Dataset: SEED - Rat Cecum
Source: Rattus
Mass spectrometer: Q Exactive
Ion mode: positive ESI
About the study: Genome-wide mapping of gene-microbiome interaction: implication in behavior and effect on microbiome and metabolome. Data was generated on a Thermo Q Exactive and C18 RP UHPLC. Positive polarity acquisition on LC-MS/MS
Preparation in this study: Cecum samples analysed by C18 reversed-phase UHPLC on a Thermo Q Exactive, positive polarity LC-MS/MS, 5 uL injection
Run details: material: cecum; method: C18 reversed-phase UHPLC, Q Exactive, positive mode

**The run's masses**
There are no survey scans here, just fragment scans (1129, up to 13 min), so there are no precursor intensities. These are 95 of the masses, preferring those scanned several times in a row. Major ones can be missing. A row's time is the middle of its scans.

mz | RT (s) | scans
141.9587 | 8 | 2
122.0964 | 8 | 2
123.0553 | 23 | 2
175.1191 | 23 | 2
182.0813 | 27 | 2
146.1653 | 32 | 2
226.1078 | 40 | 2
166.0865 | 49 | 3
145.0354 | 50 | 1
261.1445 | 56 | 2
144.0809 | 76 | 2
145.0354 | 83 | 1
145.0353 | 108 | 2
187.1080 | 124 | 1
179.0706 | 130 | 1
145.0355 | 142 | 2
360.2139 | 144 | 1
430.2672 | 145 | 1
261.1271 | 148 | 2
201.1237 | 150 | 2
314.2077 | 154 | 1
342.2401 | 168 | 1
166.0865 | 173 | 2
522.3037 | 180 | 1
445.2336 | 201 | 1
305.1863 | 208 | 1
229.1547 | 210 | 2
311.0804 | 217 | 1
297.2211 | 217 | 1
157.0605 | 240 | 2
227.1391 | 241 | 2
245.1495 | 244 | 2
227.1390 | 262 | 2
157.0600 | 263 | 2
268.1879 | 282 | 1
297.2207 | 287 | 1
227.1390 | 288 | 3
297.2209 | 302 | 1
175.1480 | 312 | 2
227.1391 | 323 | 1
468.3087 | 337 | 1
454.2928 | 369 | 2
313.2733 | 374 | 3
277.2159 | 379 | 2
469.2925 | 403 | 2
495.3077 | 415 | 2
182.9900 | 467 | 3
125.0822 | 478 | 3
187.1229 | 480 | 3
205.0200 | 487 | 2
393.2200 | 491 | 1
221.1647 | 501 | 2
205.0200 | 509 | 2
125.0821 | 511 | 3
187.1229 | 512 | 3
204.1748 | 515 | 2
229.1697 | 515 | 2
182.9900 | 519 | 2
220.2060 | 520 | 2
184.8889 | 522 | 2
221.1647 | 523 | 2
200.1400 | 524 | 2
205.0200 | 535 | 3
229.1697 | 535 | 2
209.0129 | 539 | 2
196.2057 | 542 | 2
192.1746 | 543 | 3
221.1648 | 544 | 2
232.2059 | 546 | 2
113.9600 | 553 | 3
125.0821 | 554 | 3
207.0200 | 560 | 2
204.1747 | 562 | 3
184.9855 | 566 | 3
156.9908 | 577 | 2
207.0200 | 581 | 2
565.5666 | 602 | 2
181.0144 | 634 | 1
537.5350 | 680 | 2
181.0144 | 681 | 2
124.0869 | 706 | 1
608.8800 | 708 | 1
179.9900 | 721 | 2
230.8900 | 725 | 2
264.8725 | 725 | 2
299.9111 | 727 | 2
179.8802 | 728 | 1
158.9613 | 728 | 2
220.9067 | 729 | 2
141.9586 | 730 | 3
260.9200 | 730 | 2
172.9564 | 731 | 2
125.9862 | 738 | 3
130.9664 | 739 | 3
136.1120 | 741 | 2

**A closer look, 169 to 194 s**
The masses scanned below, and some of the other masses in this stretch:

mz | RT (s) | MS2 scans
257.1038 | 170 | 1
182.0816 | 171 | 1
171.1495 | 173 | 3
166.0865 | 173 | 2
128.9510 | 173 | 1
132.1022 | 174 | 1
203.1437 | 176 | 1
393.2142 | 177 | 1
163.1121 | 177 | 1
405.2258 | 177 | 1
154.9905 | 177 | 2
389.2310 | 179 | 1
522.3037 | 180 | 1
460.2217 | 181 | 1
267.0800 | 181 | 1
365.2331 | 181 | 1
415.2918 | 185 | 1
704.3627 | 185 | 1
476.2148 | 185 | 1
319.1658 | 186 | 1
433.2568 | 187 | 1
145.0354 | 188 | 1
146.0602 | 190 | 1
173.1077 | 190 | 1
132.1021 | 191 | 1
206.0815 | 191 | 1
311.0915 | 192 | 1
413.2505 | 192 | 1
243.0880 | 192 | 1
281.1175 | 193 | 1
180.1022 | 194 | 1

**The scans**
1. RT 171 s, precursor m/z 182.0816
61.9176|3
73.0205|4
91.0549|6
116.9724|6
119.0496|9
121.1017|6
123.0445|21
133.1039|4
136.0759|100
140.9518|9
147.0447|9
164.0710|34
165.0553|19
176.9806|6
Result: Ion C9H12NO3+, likely [M+H]+ of C9H11NO3; structure open. Confidence 0.88.
Annotated peaks:
- 91.0549: C7H7+
- 119.0496: C8H7O+
- 123.0445: C7H7O2+
- 136.0759: C8H10NO+
- 147.0447: C9H7O2+
- 164.0710: C9H10NO2+
- 165.0553: C9H9O3+

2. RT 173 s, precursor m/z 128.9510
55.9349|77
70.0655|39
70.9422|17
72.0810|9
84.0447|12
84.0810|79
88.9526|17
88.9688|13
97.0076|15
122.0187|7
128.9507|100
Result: Reads as inorganic or metal-containing ion. Confidence 0.80.

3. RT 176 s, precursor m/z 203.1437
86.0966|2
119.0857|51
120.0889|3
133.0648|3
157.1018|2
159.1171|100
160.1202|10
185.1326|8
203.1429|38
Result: Composition C14H19O+; not identified further. Confidence 0.99.
Annotated peaks:
- 119.0857: C9H11+
- 159.1171: C12H15+
- 185.1326: C14H17+
- 203.1429: C14H19O+ (precursor)

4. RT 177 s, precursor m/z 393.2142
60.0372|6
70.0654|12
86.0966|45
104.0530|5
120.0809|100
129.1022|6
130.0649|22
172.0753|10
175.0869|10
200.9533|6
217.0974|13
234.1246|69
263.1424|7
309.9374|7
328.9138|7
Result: Tentatively Asn-Phe-Leu, CC(C)CC(NC(=O)C(Cc1ccccc1)NC(=O)C(N)CC(N)=O)C(=O)O or a related isomer (C19H28N4O5, [M+H]+). Confidence 0.52.
Candidates for C19H28N4O5 [M+H]+, with the chance of each:
- Asn-Phe-Leu, CC(C)CC(NC(=O)C(Cc1ccccc1)NC(=O)C(N)CC(N)=O)C(=O)O 0.32
- Asn-Phe-Ile, CCC(C)C(NC(=O)C(Cc1ccccc1)NC(=O)C(N)CC(N)=O)C(=O)O 0.09
- something else 0.59
Annotated peaks:
- 70.0654: C4H8N+
- 86.0966: C5H12N+
- 120.0809: C8H10N+
- 129.1022: C6H13N2O+
- 130.0649: C9H8N+
- 172.0753: C11H10NO+
- 175.0869: C10H11N2O+
- 217.0974: C12H13N2O2+
- 234.1246: C12H16N3O2+

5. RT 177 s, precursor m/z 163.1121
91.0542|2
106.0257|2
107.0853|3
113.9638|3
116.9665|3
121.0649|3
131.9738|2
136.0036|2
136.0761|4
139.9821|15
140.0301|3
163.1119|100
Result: Ion formula probably C11H15O+. This scan alone may not settle the call.

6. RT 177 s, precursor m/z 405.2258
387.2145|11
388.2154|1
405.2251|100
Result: Ion C21H34NaO6+, likely [M+Na]+ of C21H34O6; structure open. Confidence 0.98.
Candidates for C21H34O6 [M+Na]+, with the chance of each:
- Sarcostin, CC(O)C1(O)CCC2(O)C3(O)CC=C4CC(O)CCC4(C)C3CC(O)C12C 0.16
- CC(O)C1(O)CCC2(O)C3CC=C4CC(O)CCC4(C)C3C(O)C2(O)C1C 0.03
- something else 0.81
Annotated peaks:
- 387.2145: C21H32NaO5+
- 405.2251: C21H34NaO6+ (precursor)

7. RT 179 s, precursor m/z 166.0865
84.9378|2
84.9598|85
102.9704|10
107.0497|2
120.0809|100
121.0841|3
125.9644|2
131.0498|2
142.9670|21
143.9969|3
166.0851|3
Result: Likely Phenylalanine, NC(Cc1ccccc1)C(=O)O (C9H11NO2, [M+H]+). Some main peaks are unassigned, so the spectrum may be mixed.

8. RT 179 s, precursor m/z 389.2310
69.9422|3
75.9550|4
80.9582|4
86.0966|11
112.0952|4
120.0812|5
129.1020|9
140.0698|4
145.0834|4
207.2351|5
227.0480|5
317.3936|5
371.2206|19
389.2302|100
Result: Neutral losses: H2O to 371.2206. Small ions: 120.0812 C8H10N+, 86.0966 C5H12N+. Often a marker: 120.0812 (phenylalanine immonium), 86.0966 (leucine or isoleucine immonium); isomers are possible.

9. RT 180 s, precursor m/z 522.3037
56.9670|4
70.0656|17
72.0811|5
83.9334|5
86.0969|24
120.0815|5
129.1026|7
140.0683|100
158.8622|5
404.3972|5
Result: Small ions: 129.1026 C6H13N2O+, 120.0815 C8H10N+, 86.0969 C5H12N+, 70.0656 C4H8N+. Often a marker: 86.0969 (leucine or isoleucine immonium), 70.0656 (proline immonium); isomers are possible. Formula candidates: C26H45NNaO8+ 0.38.

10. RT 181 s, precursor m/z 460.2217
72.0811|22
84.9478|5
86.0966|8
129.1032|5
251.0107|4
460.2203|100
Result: Ion formula probably C25H31N3NaO4+. This scan alone may not settle the call. Confidence 0.77.
Candidates for C25H31N3O4 [M+Na]+, with the chance of each:
- Dicoumaroyl Spermidine, O=C(C=Cc1ccc(O)cc1)NCCCCNCCCNC(=O)C=Cc1ccc(O)cc1 0.10
- O=C1CC(c2ccc(O)cc2)NCCCN(C(=O)C=Cc2ccc(O)cc2)CCCCN1 0.09
- Lunarine, O=C1CCC23C=CC(=O)NCCCCNCCCNC(=O)C=Cc4ccc(c2c4)OC3C1 0.06
- something else 0.75
Annotated peaks:
- 72.0811: C4H10N+
- 86.0966: C5H12N+
- 129.1032: C6H13N2O+
- 460.2203: C25H31N3NaO4+ (precursor)

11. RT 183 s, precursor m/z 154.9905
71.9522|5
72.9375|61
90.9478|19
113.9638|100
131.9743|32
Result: Reads as inorganic or metal-containing ion. Confidence 0.80.

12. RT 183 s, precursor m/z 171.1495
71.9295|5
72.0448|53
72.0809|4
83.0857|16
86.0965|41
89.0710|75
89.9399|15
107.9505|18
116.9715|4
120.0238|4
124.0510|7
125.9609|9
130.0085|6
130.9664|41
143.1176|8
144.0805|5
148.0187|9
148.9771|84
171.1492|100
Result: Ion formula probably C9H19N2O+. Confidence 0.86.
Annotated peaks:
- 72.0448: C3H6NO+
- 72.0809: C4H10N+
- 83.0857: C6H11+
- 86.0965: C5H12N+
- 89.0710: C3H9N2O+
- 143.1176: C7H15N2O+
- 171.1492: C9H19N2O+ (precursor)

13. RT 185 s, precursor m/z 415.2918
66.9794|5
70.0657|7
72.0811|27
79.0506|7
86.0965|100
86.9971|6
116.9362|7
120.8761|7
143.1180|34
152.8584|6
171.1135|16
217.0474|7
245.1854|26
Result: Tentatively CC(C)CC(NC(=O)C(CC(C)C)NC(=O)C(NC(=O)C(C)N)C(C)C)C(=O)O or a related isomer (C20H38N4O5, [M+H]+). Confidence 0.51. Class: Polypeptides.
Annotated peaks:
- 70.0657: C4H8N+
- 72.0811: C4H10N+
- 86.0965: C5H12N+
- 143.1180: C7H15N2O+
- 171.1135: C8H15N2O2+
- 245.1854: C12H25N2O3+

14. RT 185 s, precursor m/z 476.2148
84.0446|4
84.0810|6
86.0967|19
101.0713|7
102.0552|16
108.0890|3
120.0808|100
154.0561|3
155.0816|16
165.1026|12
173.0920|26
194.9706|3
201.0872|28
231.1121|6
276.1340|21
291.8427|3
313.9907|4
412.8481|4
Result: Small ions: 173.0920 C7H13N2O3+, 165.1026 C9H13N2O+, 155.0816 C7H11N2O2+, 120.0808 C8H10N+, 102.0552 C4H8NO2+, 101.0713 C4H9N2O+, 86.0967 C5H12N+, 84.0810 C5H10N+. Often a marker: 120.0808 (phenylalanine immonium), 86.0967 (leucine or isoleucine immonium); isomers are possible. Formula candidates: C22H30N5O7+ 0.10.

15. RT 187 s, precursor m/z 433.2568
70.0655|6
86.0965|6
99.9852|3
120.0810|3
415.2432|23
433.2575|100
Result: Small ions: 120.0810 C8H10N+, 86.0965 C5H12N+, 70.0655 C4H8N+. Often a marker: 86.0965 (leucine or isoleucine immonium), 70.0655 (proline immonium); isomers are possible.

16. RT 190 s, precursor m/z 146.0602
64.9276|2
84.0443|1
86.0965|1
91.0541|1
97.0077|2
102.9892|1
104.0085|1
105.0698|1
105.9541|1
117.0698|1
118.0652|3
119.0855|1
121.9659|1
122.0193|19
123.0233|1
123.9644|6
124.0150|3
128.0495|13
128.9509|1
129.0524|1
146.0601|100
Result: Composition C9H8NO+; not identified further.

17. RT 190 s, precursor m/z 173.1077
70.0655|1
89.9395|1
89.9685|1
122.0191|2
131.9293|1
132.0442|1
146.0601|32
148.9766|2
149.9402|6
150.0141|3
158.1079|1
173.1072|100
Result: Reads as inorganic or metal-containing ion. This scan alone may not settle the call. Confidence 0.78.

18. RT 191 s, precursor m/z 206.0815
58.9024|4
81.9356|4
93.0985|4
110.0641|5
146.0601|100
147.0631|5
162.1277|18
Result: Ion C11H12NO3+, likely [M+H]+ of C11H11NO3; structure open. Confidence 0.80.
Annotated peaks:
- 146.0601: C9H8NO+

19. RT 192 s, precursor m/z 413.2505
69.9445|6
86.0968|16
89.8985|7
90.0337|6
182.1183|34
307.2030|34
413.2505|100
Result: Small ions: 90.0337 C6H4N+, 86.0968 C5H12N+. Often a marker: 86.0968 (leucine or isoleucine immonium); isomers are possible.

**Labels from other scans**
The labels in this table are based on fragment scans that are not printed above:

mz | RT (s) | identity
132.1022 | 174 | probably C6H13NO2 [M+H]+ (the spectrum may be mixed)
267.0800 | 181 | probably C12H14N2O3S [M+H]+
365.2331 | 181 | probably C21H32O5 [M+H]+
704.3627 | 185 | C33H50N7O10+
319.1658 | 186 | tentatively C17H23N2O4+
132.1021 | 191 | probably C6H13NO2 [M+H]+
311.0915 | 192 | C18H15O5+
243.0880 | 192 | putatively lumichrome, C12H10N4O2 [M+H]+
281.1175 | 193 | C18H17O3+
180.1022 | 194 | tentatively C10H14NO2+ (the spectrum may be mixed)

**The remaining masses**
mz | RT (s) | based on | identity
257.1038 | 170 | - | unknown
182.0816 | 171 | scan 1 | probably C9H11NO3 [M+H]+
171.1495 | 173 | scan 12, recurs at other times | tentatively C9H19N2O+ (perhaps background, or a peak's tail)
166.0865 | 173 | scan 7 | likely Phenylalanine, C9H11NO2 [M+H]+ (the spectrum may be mixed)
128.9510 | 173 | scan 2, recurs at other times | probably an inorganic or metal-containing ion (perhaps background, or a peak's tail)
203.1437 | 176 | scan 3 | C14H19O+
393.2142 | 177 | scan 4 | tentatively Asn-Phe-Leu or an isomer, C19H28N4O5 [M+H]+
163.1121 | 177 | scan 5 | tentatively C11H15O+
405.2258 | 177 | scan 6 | probably C21H34O6 [M+Na]+
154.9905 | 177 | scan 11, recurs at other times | probably an inorganic or metal-containing ion (perhaps background, or a peak's tail)
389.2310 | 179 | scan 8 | unknown
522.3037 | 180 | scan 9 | unknown
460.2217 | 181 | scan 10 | tentatively C25H31N3NaO4+
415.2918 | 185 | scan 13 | tentatively CC(C)CC(NC(=O)C(CC(C)C)NC(=O)C(NC(=O)C(C)N)C(C)C)C(=O)O or an isomer, C20H38N4O5 [M+H]+
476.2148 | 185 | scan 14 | unknown
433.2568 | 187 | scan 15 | unknown
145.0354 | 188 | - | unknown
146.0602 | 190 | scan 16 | probably C9H8NO+
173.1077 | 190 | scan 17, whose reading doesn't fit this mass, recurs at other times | unknown (perhaps background, or a peak's tail)
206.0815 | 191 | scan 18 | probably C11H11NO3 [M+H]+
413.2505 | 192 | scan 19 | unknown